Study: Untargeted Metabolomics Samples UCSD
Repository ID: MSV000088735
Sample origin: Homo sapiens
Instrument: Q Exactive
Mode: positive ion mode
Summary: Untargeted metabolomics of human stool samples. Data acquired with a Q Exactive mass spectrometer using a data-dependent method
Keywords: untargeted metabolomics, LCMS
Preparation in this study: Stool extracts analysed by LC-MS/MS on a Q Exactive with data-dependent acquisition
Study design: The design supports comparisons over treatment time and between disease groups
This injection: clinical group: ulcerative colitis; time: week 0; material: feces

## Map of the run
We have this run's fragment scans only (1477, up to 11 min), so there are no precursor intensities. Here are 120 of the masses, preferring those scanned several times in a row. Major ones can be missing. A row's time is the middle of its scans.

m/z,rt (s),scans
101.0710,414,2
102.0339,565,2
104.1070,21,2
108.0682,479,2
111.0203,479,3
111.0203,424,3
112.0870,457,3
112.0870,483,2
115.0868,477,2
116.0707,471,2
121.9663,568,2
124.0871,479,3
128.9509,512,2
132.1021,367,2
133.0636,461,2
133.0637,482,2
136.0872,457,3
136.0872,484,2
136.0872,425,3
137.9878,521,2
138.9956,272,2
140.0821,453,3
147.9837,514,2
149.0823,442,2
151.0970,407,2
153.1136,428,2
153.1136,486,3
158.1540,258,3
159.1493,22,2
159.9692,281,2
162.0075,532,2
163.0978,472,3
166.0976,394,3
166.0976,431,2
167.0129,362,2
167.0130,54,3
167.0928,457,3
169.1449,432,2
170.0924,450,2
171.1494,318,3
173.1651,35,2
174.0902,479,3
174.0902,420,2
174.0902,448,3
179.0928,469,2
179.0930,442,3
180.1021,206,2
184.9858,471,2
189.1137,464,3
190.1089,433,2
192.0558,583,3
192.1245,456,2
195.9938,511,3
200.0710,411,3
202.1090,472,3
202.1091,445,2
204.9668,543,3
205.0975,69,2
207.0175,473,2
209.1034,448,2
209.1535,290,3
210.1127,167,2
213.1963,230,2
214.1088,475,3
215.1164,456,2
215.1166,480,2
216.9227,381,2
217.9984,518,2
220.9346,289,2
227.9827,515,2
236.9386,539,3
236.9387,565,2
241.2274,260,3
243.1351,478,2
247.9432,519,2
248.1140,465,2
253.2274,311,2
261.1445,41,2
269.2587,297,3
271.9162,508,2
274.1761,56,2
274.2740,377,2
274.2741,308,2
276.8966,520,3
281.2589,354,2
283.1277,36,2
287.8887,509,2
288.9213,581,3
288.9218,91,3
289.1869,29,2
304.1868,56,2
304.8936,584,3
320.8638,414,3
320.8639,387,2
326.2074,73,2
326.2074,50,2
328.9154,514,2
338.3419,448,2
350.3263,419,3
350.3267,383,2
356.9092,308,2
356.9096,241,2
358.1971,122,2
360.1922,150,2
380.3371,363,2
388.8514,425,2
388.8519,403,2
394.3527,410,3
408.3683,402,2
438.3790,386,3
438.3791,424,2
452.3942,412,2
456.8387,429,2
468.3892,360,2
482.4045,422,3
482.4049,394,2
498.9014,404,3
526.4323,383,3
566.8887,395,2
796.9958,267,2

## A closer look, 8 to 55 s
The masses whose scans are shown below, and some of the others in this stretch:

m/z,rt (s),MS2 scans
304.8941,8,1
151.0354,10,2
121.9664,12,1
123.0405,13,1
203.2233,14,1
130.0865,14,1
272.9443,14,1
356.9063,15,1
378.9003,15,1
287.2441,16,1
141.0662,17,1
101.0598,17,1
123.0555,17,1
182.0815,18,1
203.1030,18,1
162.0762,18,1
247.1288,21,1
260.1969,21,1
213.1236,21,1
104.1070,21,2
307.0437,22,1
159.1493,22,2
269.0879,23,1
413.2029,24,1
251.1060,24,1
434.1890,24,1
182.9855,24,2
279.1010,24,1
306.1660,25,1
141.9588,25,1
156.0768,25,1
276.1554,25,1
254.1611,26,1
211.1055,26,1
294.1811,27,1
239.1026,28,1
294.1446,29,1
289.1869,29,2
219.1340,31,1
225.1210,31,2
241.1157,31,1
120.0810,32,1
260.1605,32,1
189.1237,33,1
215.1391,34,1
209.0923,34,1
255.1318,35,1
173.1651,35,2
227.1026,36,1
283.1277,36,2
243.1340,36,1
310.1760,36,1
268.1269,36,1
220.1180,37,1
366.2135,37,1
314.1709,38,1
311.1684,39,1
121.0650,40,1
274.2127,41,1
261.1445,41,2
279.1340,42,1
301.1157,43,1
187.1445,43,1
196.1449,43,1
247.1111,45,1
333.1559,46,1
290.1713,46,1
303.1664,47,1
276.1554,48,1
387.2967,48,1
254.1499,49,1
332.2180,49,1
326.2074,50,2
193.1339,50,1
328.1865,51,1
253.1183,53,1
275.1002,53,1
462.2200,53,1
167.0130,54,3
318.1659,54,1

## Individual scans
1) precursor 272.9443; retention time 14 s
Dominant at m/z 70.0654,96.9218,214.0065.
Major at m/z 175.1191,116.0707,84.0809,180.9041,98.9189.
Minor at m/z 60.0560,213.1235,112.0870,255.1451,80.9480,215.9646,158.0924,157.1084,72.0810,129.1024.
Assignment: Small ions: 72.0810 C4H10N+, 70.0654 C4H8N+.

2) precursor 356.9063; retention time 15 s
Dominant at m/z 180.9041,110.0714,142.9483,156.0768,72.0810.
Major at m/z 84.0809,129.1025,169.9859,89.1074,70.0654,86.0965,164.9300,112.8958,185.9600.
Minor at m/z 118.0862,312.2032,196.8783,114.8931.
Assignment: Small ions: 156.0768 C6H10N3O2+, 129.1025 C6H13N2O+, 118.0862 C5H12NO2+, 110.0714 C5H8N3+, 89.1074 C4H13N2+, 86.0965 C5H12N+, 84.0809 C5H10N+, 72.0810 C4H10N+, 70.0654 C4H8N+.

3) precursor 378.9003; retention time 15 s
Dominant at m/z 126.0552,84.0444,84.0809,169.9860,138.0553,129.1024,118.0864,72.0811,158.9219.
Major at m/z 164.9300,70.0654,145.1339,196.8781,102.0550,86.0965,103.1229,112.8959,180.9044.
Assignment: Small ions: 145.1339 C7H17N2O+, 138.0553 C7H8NO2+, 129.1024 C6H13N2O+, 126.0552 C6H8NO2+, 118.0864 C5H12NO2+, 103.1229 C5H15N2+, 102.0550 C4H8NO2+, 86.0965 C5H12N+, 84.0809 C5H10N+, 84.0444 C4H6NO+, 72.0811 C4H10N+, 70.0654 C4H8N+.

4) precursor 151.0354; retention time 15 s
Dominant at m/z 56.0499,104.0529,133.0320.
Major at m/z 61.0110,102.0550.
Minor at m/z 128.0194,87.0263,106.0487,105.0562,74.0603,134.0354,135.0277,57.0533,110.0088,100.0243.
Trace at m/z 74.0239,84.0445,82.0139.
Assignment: Probably not a sample metabolite as such: magnesium adduct ion, MgC5H7N2O2+. A better scan would help confirm this.

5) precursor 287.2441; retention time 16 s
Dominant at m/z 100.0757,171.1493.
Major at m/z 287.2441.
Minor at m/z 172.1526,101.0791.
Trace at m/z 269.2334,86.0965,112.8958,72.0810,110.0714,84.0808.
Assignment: [M+H]+ of C14H30N4O2, probably N1,N12-Diacetylspermine, CC(=O)NCCCNCCCCNCCCNC(C)=O. Likely class: Carboximidic acids and derivatives.
Chance of each structure for C14H30N4O2 [M+H]+: N1,N12-Diacetylspermine, CC(=O)NCCCNCCCCNCCCNC(C)=O, p=0.73 | not listed, p=0.27
Peak assignments: 287.2441: precursor | 269.2334: C14H29N4O+ loss of H2O | 171.1493: C9H19N2O+ loss of C5H12N2O | 100.0757: C5H10NO+ loss of C9H21N3O

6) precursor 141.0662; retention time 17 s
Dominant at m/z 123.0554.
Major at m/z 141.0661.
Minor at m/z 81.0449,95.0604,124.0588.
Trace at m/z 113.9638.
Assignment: Tentatively imidazole propionate, O=C(O)CCc1c[nH]cn1 (C6H8N2O2, [M+H]+). Likely class: Azoles.
Chance of each structure for C6H8N2O2 [M+H]+: imidazole propionate, O=C(O)CCc1c[nH]cn1, p=0.53 | 2-(1,2-dihydropyrazin-2-yl)acetic acid, O=C(O)CC1C=NC=CN1, p=0.05 | not listed, p=0.42
Peak assignments: 141.0661: precursor | 123.0554: C6H7N2O+ loss of H2O | 95.0604: C5H7N2+ loss of CH2O2 | 81.0449: C4H5N2+ loss of C2H4O2

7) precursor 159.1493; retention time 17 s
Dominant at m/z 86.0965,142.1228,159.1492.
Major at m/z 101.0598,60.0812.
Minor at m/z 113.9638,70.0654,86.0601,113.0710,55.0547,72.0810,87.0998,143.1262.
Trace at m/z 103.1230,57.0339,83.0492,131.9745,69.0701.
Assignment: [M+H]+ of C8H18N2O, probably C3:0 Cadaverine, CCC(=O)NCCCCCN. Likely class: Carboxylic acids and derivatives.
Chance of each structure for C8H18N2O [M+H]+: C3:0 Cadaverine, CCC(=O)NCCCCCN, p=0.87 | not listed, p=0.13
Peak assignments: 159.1492: precursor | 142.1228: C8H16NO+ loss of NH3 | 103.1230: C5H15N2+ loss of C3H4O | 86.0965: C5H12N+ loss of C3H7NO | 86.0601: C4H8NO+ loss of C4H11N | 72.0810: C4H10N+ loss of C4H9NO | 70.0654: C4H8N+ loss of C4H11NO | 60.0812: C3H10N+ loss of C5H9NO | 55.0547: C4H7+ loss of C4H12N2O

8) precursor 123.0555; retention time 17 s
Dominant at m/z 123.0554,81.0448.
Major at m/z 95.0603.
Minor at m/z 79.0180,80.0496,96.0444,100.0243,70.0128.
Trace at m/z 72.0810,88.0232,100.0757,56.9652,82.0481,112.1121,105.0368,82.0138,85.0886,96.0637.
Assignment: Comes out with scan 6, and the two masses fit one molecule, C6H8N2O2, as [M+H]+ there and [M+H-H2O]+ here. The ion is then C6H7N2O+.
Chance of each structure: 2-Acetylpyrazine, CC(=O)c1cnccn1 as [M+H]+, p=0.40 | imidazole propionate, O=C(O)CCc1c[nH]cn1 as [M+H-H2O]+, p=0.07 | not listed, p=0.53
Peak assignments: 123.0554: precursor | 96.0444: C5H6NO+ loss of HCN | 95.0603: C5H7N2+ loss of CO | 81.0448: C4H5N2+ loss of C2H2O | 80.0496: C5H6N+ loss of HNCO | 79.0180: C5H3O+ loss of CH4N2

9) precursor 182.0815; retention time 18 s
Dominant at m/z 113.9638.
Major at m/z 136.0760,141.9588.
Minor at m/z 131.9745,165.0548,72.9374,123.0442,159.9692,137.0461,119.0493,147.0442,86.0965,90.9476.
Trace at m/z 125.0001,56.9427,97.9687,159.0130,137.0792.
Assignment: The ion is C9H12NO3+. Some main peaks are unassigned, so the spectrum may be mixed.

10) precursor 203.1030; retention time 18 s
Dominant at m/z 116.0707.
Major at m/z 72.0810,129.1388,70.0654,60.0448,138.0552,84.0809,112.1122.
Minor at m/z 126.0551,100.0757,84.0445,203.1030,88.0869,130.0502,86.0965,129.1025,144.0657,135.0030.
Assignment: [M+H]+ of C8H14N2O4; a weak lead is Ser-Pro, NC(CO)C(=O)N1CCCC1C(=O)O or something close to it. Likely class: Carboxylic acids and derivatives.
Peak assignments: 203.1030: precursor | 144.0657: C6H10NO3+ loss of C2H5NO | 138.0552: C7H8NO2+ | 130.0502: C5H8NO3+ loss of C3H7NO | 129.1025: C6H13N2O+ loss of C2H2O3 | 126.0551: C6H8NO2+ loss of C2H7NO2 | 116.0707: C5H10NO2+ loss of C3H5NO2 | 112.1122: C7H14N+ loss of CHNO4 | 100.0757: C5H10NO+ loss of C3H5NO3 | 86.0965: C5H12N+ loss of C3H3NO4 | 84.0809: C5H10N+ loss of C3H5NO4 | 84.0445: C4H6NO+ loss of C4H9NO3 | 72.0810: C4H10N+ loss of C4H5NO4 | 70.0654: C4H8N+ loss of C4H7NO4 | 60.0448: C2H6NO+ loss of C6H9NO3

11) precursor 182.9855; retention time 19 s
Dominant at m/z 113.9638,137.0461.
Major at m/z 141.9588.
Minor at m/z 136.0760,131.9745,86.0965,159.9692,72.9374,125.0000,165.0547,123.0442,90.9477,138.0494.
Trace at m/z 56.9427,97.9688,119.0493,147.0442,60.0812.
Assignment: Probably not a sample metabolite as such: iron adduct ion, FeC5H7N2O2+.

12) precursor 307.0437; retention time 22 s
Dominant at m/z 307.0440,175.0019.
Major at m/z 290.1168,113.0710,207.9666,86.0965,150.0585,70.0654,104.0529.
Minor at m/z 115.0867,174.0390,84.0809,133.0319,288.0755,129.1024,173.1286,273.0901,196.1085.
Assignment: Best ion formula, uncertain: C10H12KN4O5+. Another ion of the same compound would help confirm this.

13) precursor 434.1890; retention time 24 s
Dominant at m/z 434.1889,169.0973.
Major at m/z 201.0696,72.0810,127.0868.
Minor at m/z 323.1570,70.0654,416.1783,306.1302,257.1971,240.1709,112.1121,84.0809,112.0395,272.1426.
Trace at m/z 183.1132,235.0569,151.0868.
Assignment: Ion C17H32N5O4S2+, likely [M+H]+ of C17H31N5O4S2; structure open. Likely class: Carboxylic acids and derivatives.
Peak assignments: 434.1889: precursor | 416.1783: C17H30N5O3S2+ loss of H2O | 323.1570: C12H27N4O2S2+ loss of C5H5NO2 | 306.1302: C12H24N3O2S2+ loss of C5H8N2O2 | 272.1426: C12H22N3O2S+ loss of C5H10N2O2S | 257.1971: C12H25N4O2+ loss of C5H7NO2S2 | 240.1709: C12H22N3O2+ loss of C5H10N2O2S2 | 183.1132: C9H15N2O2+ | 169.0973: C8H13N2O2+ | 151.0868: C8H11N2O+ | 127.0868: C6H11N2O+ | 112.1121: C7H14N+ | 112.0395: C5H6NO2+ | 84.0809: C5H10N+ | 72.0810: C4H10N+ | 70.0654: C4H8N+

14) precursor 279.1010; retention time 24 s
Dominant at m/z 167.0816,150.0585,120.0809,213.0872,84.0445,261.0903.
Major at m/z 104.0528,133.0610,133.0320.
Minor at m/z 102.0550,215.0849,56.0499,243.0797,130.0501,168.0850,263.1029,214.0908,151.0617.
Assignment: [M+H]+ of C10H18N2O5S; a weak lead is Glu-Met, CSCCC(NC(=O)C(N)CCC(=O)O)C(=O)O or something close to it. Likely class: Carboxylic acids and derivatives.
Peak assignments: 261.0903: C10H17N2O4S+ loss of H2O | 243.0797: C10H15N2O3S+ loss of 2 H2O | 215.0849: C9H15N2O2S+ loss of CH2O2 + H2O | 213.0872: C9H13N2O4+ | 167.0816: C8H11N2O2+ | 150.0585: C5H12NO2S+ loss of C5H7NO3 | 133.0610: C4H9N2O3+ loss of C6H10O2S | 133.0320: C5H9O2S+ loss of C5H10N2O3 | 130.0501: C5H8NO3+ loss of C5H11NO2S | 120.0809: C8H10N+ | 104.0528: C4H10NS+ loss of C6H9NO5 | 102.0550: C4H8NO2+ loss of C6H11NO3S | 84.0445: C4H6NO+ loss of C6H13NO4S | 56.0499: C3H6N+

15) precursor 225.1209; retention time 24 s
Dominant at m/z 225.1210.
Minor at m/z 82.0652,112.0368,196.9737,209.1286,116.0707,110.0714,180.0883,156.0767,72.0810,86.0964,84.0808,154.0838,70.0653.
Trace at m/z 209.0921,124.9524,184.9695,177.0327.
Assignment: Ion C9H18N2NaO3+, likely [M+Na]+ of C9H18N2O3; structure open. A better scan would help confirm this.
Chance of each structure for C9H18N2O3 [M+Na]+: Ala-Leu, CC(C)CC(NC(=O)C(C)N)C(=O)O, p=0.08 | Leu-ala, CC(C)CC(N)C(=O)NC(C)C(=O)O, p=0.07 | Ala-Ile, CCC(C)C(NC(=O)C(C)N)C(=O)O, p=0.04 | H-ile-ala-oh, CCC(C)C(N)C(=O)NC(C)C(=O)O, p=0.03 | not listed, p=0.78
Peak assignments: 225.1210: precursor | 154.0838: C6H13NNaO2+ loss of C3H5NO | 116.0707: C5H10NO2+ loss of C4H8NNaO | 112.0368: C3H7NNaO2+ loss of C6H11NO | 86.0964: C5H12N+ loss of C4H6NNaO3 | 84.0808: C5H10N+ loss of C4H8NNaO3 | 82.0652: C5H8N+ loss of C4H10NNaO3 | 72.0810: C4H10N+ loss of C5H8NNaO3 | 70.0653: C4H8N+ loss of C5H10NNaO3

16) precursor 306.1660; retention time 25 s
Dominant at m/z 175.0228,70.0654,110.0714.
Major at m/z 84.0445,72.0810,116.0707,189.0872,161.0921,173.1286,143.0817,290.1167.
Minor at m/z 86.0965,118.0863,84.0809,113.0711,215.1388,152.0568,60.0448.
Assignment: Ion C12H24N3O6+, likely [M+H]+ of C12H23N3O6; structure open.
Chance of each structure for C12H23N3O6 [M+H]+: Ser-Thr-Val, CC(C)C(NC(=O)C(NC(=O)C(N)CO)C(C)O)C(=O)O, p=0.11 | not listed, p=0.89
Peak assignments: 215.1388: C10H19N2O3+ loss of C2H5NO3 | 189.0872: C7H13N2O4+ loss of C5H11NO2 | 175.0228: C4H5N3O5+• | 173.1286: C8H17N2O2+ loss of C4H7NO4 | 161.0921: C6H13N2O3+ loss of C6H11NO3 | 143.0817: C6H11N2O2+ loss of C6H13NO4 | 118.0863: C5H12NO2+ loss of C7H12N2O4 | 116.0707: C5H10NO2+ loss of C7H14N2O4 | 113.0711: C5H9N2O+ loss of C7H15NO5 | 110.0714: C5H8N3+ loss of C7H16O6 | 86.0965: C5H12N+ | 84.0809: C5H10N+ | 84.0445: C4H6NO+ | 72.0810: C4H10N+ | 70.0654: C4H8N+ | 60.0448: C2H6NO+

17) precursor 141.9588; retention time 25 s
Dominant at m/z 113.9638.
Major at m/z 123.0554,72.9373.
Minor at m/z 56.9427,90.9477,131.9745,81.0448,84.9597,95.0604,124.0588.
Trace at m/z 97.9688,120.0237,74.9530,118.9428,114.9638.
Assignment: Probably not a sample metabolite as such: iron adduct ion, FeC3H4NO2+.

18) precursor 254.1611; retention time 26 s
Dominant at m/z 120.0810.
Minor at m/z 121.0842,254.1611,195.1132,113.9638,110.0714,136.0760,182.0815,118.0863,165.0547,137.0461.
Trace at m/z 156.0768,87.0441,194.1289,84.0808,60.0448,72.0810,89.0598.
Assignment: Best ion formula, uncertain: C11H20N5O2+. A better scan would help confirm this.
Chance of each structure for C11H19N5O2 [M+H]+: Verpacamide A, NC(N)=NCCCC1NC(=O)C2CCCN2C1=O, p=0.25 | not listed, p=0.75
Peak assignments: 254.1611: precursor | 195.1132: C10H15N2O2+ loss of CH5N3 | 156.0768: C6H10N3O2+ loss of C5H10N2 | 137.0461: C5H5N4O+ loss of C6H15NO | 136.0760: C8H10NO+ loss of C3H10N4O | 120.0810: C8H10N+ loss of C3H10N4O2 | 118.0863: C5H12NO2+ loss of C6H8N4 | 110.0714: C5H8N3+ loss of C6H12N2O2

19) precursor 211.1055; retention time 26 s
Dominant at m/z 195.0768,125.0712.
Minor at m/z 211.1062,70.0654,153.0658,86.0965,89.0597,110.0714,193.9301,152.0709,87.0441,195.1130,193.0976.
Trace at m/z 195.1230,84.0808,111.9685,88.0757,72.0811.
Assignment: The ion is C8H16N2NaO3+. A better scan would help confirm this.

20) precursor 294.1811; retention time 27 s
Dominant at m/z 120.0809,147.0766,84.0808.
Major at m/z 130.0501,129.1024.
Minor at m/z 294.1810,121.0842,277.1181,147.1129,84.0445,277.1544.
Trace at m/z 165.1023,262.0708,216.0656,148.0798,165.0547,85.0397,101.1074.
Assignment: The ion is C15H24N3O3+. Likely class: Carboxylic acids and derivatives.
Peak assignments: 294.1810: precursor | 277.1544: C15H21N2O3+ loss of NH3 | 165.1023: C9H13N2O+ loss of C6H11NO2 | 165.0547: C9H9O3+ loss of C6H15N3 | 147.1129: C6H15N2O2+ loss of C9H9NO | 147.0766: C5H11N2O3+ loss of C10H13N | 130.0501: C5H8NO3+ loss of C10H16N2 | 129.1024: C6H13N2O+ loss of C9H11NO2 | 120.0809: C8H10N+ loss of C7H14N2O3 | 85.0397: C3H5N2O+ | 84.0808: C5H10N+ | 84.0445: C4H6NO+

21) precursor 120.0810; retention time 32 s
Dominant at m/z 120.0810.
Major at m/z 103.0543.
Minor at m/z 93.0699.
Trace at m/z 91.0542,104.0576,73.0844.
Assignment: The ion is C8H10N+. May be an in-source fragment.
Peak assignments: 120.0810: precursor | 103.0543: C8H7+ loss of NH3 | 93.0699: C7H9+ loss of HCN | 91.0542: C7H7+ loss of CH3N

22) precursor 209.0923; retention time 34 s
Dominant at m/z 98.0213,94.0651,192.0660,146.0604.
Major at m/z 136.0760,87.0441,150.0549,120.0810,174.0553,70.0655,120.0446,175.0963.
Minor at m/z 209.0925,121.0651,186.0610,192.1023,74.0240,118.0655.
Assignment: The ion is C10H13N2O3+. Likely class: Organooxygen compounds.
Peak assignments: 209.0925: precursor | 192.0660: C10H10NO3+ loss of NH3 | 174.0553: C10H8NO2+ loss of H2O + NH3 | 150.0549: C8H8NO2+ loss of C2H5NO | 146.0604: C9H8NO+ loss of CH5NO2 | 136.0760: C8H10NO+ loss of C2H3NO2 | 121.0651: C8H9O+ loss of C2H4N2O2 | 120.0810: C8H10N+ loss of C2H3NO3 | 120.0446: C7H6NO+ loss of C3H7NO2 | 118.0655: C8H8N+ loss of C2H5NO3 | 94.0651: C6H8N+ loss of C4H5NO3 | 87.0441: C4H7O2+ loss of C6H6N2O | 74.0240: C2H4NO2+ loss of C8H9NO | 70.0655: C4H8N+ loss of C6H5NO3

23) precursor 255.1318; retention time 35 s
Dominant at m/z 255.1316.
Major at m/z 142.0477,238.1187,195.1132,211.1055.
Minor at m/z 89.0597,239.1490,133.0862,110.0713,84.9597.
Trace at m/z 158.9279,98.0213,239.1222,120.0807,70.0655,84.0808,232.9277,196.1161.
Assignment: Ion C10H20N2NaO4+, likely [M+Na]+ of C10H20N2O4; structure open. Likely class: Carboxylic acids and derivatives.
Peak assignments: 255.1316: precursor | 211.1055: C8H16N2NaO3+ loss of C2H4O | 195.1132: C10H15N2O2+ | 142.0477: C4H9NNaO3+ loss of C6H11NO | 133.0862: C6H13O3+ loss of C4H7N2NaO | 120.0807: C8H10N+ | 98.0213: C2H5NNaO2+ loss of C8H15NO2 | 89.0597: C4H9O2+ loss of C6H11N2NaO2 | 84.0808: C5H10N+ loss of C5H10NNaO4 | 70.0655: C4H8N+ loss of C6H12NNaO4

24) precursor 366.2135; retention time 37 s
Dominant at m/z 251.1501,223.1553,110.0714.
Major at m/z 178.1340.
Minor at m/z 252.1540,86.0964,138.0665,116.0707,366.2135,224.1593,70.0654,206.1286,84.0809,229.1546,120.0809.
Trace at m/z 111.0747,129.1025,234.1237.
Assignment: Ion C17H28N5O4+, likely [M+H]+ of C17H27N5O4; structure open. Likely class: Carboxylic acids and derivatives.
Chance of each structure for C17H27N5O4 [M+H]+: CC(C)CC(NC(=O)C(N)Cc1cnc[nH]1)C(=O)N1CCCC1C(=O)O, p=0.44 | CCC(C)C(NC(=O)C(N)Cc1cnc[nH]1)C(=O)N1CCCC1C(=O)O, p=0.16 | not listed, p=0.40
Peak assignments: 366.2135: precursor | 251.1501: C12H19N4O2+ loss of C5H9NO2 | 229.1546: C11H21N2O3+ loss of C6H7N3O | 223.1553: C11H19N4O+ loss of C6H9NO3 | 206.1286: C11H16N3O+ loss of C6H12N2O3 | 178.1340: C10H16N3+ loss of C7H12N2O4 | 138.0665: C6H8N3O+ | 120.0809: C8H10N+ | 116.0707: C5H10NO2+ | 110.0714: C5H8N3+ | 86.0964: C5H12N+ | 84.0809: C5H10N+ | 70.0654: C4H8N+

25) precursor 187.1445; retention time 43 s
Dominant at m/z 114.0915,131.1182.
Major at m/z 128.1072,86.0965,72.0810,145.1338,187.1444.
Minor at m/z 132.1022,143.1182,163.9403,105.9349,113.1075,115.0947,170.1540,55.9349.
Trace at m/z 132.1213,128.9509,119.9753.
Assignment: The ion is C9H19N2O2+. Likely class: Carboxylic acids and derivatives.
Peak assignments: 187.1444: precursor | 145.1338: C7H17N2O+ loss of C2H2O | 143.1182: C7H15N2O+ loss of C2H4O | 132.1022: C6H14NO2+ loss of C3H5N | 131.1182: C6H15N2O+ loss of C3H4O | 128.1072: C7H14NO+ loss of C2H5NO | 114.0915: C6H12NO+ loss of C3H7NO | 113.1075: C6H13N2+ loss of C3H6O2 | 86.0965: C5H12N+ loss of C4H7NO2 | 72.0810: C4H10N+ loss of C5H9NO2

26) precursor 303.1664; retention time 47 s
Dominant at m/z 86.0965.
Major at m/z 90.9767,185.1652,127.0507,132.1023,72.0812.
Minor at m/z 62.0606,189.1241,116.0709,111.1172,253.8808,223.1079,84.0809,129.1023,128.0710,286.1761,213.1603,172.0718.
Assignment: Ion C12H23N4O5+, likely [M+H]+ of C12H22N4O5; structure open.
Peak assignments: 223.1079: C11H15N2O3+ | 213.1603: C11H21N2O2+ loss of CH2N2O3 | 189.1241: C8H17N2O3+ loss of C4H6N2O2 | 185.1652: C10H21N2O+ loss of C2H2N2O4 | 172.0718: C6H10N3O3+ loss of C6H13NO2 | 132.1023: C6H14NO2+ loss of C6H9N3O3 | 129.1023: C6H13N2O+ loss of C6H10N2O4 | 128.0710: C6H10NO2+ loss of C6H13N3O3 | 127.0507: C5H7N2O2+ loss of C7H16N2O3 | 116.0709: C5H10NO2+ loss of C7H13N3O3 | 111.1172: C8H15+ loss of C4H8N4O5 | 86.0965: C5H12N+ | 84.0809: C5H10N+ | 72.0812: C4H10N+ | 62.0606: C2H8NO+

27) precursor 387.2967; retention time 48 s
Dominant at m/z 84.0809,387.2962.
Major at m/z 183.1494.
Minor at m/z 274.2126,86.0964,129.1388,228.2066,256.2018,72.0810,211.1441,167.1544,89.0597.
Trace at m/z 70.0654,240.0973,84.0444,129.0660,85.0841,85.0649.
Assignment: Ion C19H39N4O4+, likely [M+H]+ of C19H38N4O4; structure open. Likely class: Carboxylic acids and derivatives.
Peak assignments: 387.2962: precursor | 274.2126: C13H28N3O3+ loss of C6H11NO | 256.2018: C13H26N3O2+ loss of C6H13NO2 | 228.2066: C12H26N3O+ loss of C7H13NO3 | 211.1441: C11H19N2O2+ loss of C8H20N2O2 | 183.1494: C10H19N2O+ | 167.1544: C10H19N2+ | 129.1388: C7H17N2+ | 86.0964: C5H12N+ | 84.0809: C5H10N+ | 84.0444: C4H6NO+ | 72.0810: C4H10N+ | 70.0654: C4H8N+

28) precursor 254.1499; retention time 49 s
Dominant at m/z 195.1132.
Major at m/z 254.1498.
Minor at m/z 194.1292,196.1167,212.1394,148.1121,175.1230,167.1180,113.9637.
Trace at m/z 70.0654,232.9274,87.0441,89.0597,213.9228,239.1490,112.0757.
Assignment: Ion C12H20N3O3+, likely [M+H]+ of C12H19N3O3; structure open. Likely class: Carboxylic acids and derivatives.
Chance of each structure for C12H19N3O3 [M+H]+: CC(=O)NCCCC1NC(=O)C2CCCN2C1=O (in silico), p=0.22 | not listed, p=0.78
Peak assignments: 254.1498: precursor | 212.1394: C10H18N3O2+ loss of C2H2O | 195.1132: C10H15N2O2+ loss of C2H5NO | 194.1292: C10H16N3O+ loss of C2H4O2 | 175.1230: C11H15N2+ loss of CH5NO3 | 167.1180: C9H15N2O+ loss of C3H5NO2 | 148.1121: C10H14N+ loss of C2H6N2O3

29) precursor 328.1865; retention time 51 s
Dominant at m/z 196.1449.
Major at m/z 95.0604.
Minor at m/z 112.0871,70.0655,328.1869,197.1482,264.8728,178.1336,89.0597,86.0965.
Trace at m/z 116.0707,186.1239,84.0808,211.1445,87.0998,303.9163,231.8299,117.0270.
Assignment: Best ion formula, uncertain: C15H26N3O5+.
Peak assignments: 328.1869: precursor | 196.1449: C10H18N3O+ loss of C5H8O4 | 186.1239: C8H16N3O2+ loss of C7H10O3 | 178.1336: C10H16N3+ loss of C5H10O5 | 116.0707: C5H10NO2+ | 112.0871: C5H10N3+ | 95.0604: C5H7N2+ | 89.0597: C4H9O2+ | 86.0965: C5H12N+ | 84.0808: C5H10N+ | 70.0655: C4H8N+

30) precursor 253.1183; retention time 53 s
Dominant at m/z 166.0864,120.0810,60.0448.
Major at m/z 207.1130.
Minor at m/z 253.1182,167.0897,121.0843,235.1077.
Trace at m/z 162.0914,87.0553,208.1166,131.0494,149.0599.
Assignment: Ser-phe, C12H16N2O4, [M+H]+, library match (level 2). SMILES N(C(=O)C(N)CO)C(Cc1ccccc1)C(=O)O. (Organic acids and derivatives / Carboxylic acids and derivatives).
Peak assignments: 253.1182: precursor | 235.1077: C12H15N2O3+ loss of H2O | 207.1130: C11H15N2O2+ loss of CH2O2 | 166.0864: C9H12NO2+ loss of C3H5NO2 | 162.0914: C10H12NO+ loss of C2H5NO3 | 149.0599: C9H9O2+ loss of C3H8N2O2 | 131.0494: C9H7O+ loss of C3H10N2O3 | 120.0810: C8H10N+ phenylalanine immonium | 87.0553: C3H7N2O+ loss of C9H10O3 | 60.0448: C2H6NO+ loss of C10H11NO3

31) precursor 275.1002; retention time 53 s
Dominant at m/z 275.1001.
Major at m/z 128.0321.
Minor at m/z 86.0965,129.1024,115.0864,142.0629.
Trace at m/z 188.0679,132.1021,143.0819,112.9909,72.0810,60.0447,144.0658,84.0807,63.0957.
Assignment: Appears at about the same time as scan 30, and together they fit one molecule, C12H16N2O4, as [M+H]+ there and [M+Na]+ here. The ion is then C12H16N2NaO4+.
Chance of each structure for C12H16N2O4 [M+Na]+: H-Phe-Ser-OH, NC(Cc1ccccc1)C(=O)NC(CO)C(=O)O, p=0.17 | Ser-phe, NC(CO)C(=O)NC(Cc1ccccc1)C(=O)O, p=0.11 | not listed, p=0.72
Peak assignments: 275.1001: precursor | 188.0679: C9H11NNaO2+ loss of C3H5NO2 | 144.0658: C6H10NO3+ loss of C6H6NNaO | 143.0819: C6H11N2O2+ loss of C6H5NaO2 | 142.0629: C8H9NNa+ loss of C4H7NO4 | 132.1021: C6H14NO2+ loss of C6H2NNaO2 | 129.1024: C6H13N2O+ loss of C6H3NaO3 | 128.0321: C3H7NNaO3+ loss of C9H9NO | 115.0864: C5H11N2O+ loss of C7H5NaO3 | 86.0965: C5H12N+ loss of C7H4NNaO4 | 84.0807: C5H10N+ loss of C7H6NNaO4 | 72.0810: C4H10N+ | 60.0447: C2H6NO+

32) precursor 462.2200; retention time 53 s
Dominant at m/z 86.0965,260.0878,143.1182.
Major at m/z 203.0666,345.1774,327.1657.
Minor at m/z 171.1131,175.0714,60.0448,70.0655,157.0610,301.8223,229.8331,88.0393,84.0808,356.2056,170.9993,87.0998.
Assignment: Ion C18H32N5O9+, likely [M+H]+ of C18H31N5O9; structure open. Likely class: Polypeptides.
Peak assignments: 345.1774: C14H25N4O6+ loss of C4H7NO3 | 260.0878: C9H14N3O6+ | 203.0666: C7H11N2O5+ | 175.0714: C6H11N2O4+ | 171.1131: C8H15N2O2+ | 157.0610: C6H9N2O3+ | 143.1182: C7H15N2O+ | 88.0393: C3H6NO2+ | 86.0965: C5H12N+ | 84.0808: C5H10N+ | 70.0655: C4H8N+ | 60.0448: C2H6NO+

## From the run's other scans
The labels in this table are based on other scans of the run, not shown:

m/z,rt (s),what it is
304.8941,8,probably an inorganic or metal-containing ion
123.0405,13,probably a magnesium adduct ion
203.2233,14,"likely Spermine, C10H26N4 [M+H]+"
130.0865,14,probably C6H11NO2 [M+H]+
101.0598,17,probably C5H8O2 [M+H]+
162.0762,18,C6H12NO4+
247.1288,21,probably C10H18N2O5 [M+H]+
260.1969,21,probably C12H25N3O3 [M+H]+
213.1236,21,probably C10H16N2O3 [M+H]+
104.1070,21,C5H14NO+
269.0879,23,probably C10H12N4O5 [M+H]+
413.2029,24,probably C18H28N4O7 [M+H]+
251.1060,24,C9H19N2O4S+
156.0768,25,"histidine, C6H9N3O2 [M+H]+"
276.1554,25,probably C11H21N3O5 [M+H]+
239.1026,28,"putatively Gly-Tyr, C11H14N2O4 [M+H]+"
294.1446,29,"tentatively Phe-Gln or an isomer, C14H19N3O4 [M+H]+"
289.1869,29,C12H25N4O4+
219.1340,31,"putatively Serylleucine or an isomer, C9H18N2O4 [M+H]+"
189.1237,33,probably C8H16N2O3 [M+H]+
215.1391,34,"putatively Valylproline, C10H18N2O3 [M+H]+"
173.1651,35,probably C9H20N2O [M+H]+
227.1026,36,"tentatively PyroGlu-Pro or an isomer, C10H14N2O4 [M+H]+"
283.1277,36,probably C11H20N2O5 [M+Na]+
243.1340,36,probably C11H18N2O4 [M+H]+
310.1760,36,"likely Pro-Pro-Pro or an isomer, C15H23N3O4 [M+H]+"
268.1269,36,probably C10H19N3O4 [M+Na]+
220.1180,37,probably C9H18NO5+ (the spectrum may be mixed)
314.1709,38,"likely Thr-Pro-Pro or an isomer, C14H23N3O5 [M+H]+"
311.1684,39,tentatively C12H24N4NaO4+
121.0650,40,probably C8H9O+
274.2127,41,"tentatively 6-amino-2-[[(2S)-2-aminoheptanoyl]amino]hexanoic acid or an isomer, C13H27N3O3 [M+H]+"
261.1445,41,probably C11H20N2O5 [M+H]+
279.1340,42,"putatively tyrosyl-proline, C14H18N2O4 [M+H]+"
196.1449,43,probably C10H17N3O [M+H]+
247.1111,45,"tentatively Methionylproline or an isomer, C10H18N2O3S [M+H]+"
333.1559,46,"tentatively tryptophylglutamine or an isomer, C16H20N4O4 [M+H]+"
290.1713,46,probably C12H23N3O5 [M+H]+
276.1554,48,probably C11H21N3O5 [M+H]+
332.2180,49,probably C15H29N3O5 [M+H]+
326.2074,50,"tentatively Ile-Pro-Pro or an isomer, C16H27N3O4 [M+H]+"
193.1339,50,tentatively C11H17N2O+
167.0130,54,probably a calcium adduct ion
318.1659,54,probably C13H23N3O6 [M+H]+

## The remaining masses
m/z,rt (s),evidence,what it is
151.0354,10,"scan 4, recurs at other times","probably a magnesium adduct ion (perhaps background, or a peak's tail)"
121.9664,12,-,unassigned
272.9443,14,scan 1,unassigned
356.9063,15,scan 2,unassigned
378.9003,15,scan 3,unassigned
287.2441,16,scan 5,"likely N1,N12-Diacetylspermine, C14H30N4O2 [M+H]+"
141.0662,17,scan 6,"tentatively imidazole propionate, C6H8N2O2 [M+H]+"
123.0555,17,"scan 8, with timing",probably [M+H-H2O]+ of the molecule that gives 141.0662 (tentatively imidazole propionate)
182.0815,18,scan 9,probably C9H12NO3+ (the spectrum may be mixed)
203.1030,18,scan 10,"tentatively Ser-Pro or an isomer, C8H14N2O4 [M+H]+"
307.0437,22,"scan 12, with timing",probably [M+K]+ of the molecule that gives 269.0879 (C10H12N4O5)
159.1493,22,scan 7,"likely C3:0 Cadaverine, C8H18N2O [M+H]+"
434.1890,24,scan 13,probably C17H31N5O4S2 [M+H]+
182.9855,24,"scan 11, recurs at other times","probably an iron adduct ion (perhaps background, or a peak's tail)"
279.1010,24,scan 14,"tentatively Glu-Met or an isomer, C10H18N2O5S [M+H]+"
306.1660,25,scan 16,probably C12H23N3O6 [M+H]+
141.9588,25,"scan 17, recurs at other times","probably an iron adduct ion (perhaps background, or a peak's tail)"
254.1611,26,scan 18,tentatively C11H20N5O2+
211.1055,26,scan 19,probably C8H16N2NaO3+
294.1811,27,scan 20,C15H24N3O3+
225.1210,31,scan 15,probably C9H18N2O3 [M+Na]+
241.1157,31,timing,probably [M+Na]+ of the molecule that gives 219.1340 (putatively Serylleucine or an isomer)
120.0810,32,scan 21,C8H10N+
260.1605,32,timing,probably [M+NH4]+ of the molecule that gives 243.1340 (C11H18N2O4)
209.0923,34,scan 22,C10H13N2O3+
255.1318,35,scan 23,probably C10H20N2O4 [M+Na]+
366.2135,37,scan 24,probably C17H27N5O4 [M+H]+
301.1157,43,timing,probably [M+Na]+ of the molecule that gives 279.1340 (putatively tyrosyl-proline)
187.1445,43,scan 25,C9H19N2O2+
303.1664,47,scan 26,probably C12H22N4O5 [M+H]+
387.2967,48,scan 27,probably C19H38N4O4 [M+H]+
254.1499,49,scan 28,probably C12H19N3O3 [M+H]+
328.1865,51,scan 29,tentatively C15H26N3O5+
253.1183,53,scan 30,"putatively Ser-phe, C12H16N2O4 [M+H]+"
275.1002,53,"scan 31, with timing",probably [M+Na]+ of the molecule that gives 253.1183 (putatively Ser-phe)
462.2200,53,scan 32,probably C18H31N5O9 [M+H]+

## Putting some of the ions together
- At 17 s, 2 masses probably come from one molecule, tentatively imidazole propionate (C6H8N2O2): 141.0662 [M+H]+ and 123.0555 [M+H-H2O]+.
- At 23 s, 2 masses probably come from one molecule, C10H12N4O5: 269.0879 [M+H]+ and 307.0437 [M+K]+.
- At 31 s, 2 masses probably come from one molecule, putatively Serylleucine or an isomer (C9H18N2O4): 219.1340 [M+H]+ and 241.1157 [M+Na]+.
- At 36 s, 2 masses probably come from one molecule, C11H18N2O4: 243.1340 [M+H]+ and 260.1605 [M+NH4]+.
- At 42 s, 2 masses probably come from one molecule, putatively tyrosyl-proline (C14H18N2O4): 279.1340 [M+H]+ and 301.1157 [M+Na]+.
- At 53 s, 2 masses probably come from one molecule, putatively Ser-phe (C12H16N2O4): 253.1183 [M+H]+ and 275.1002 [M+Na]+.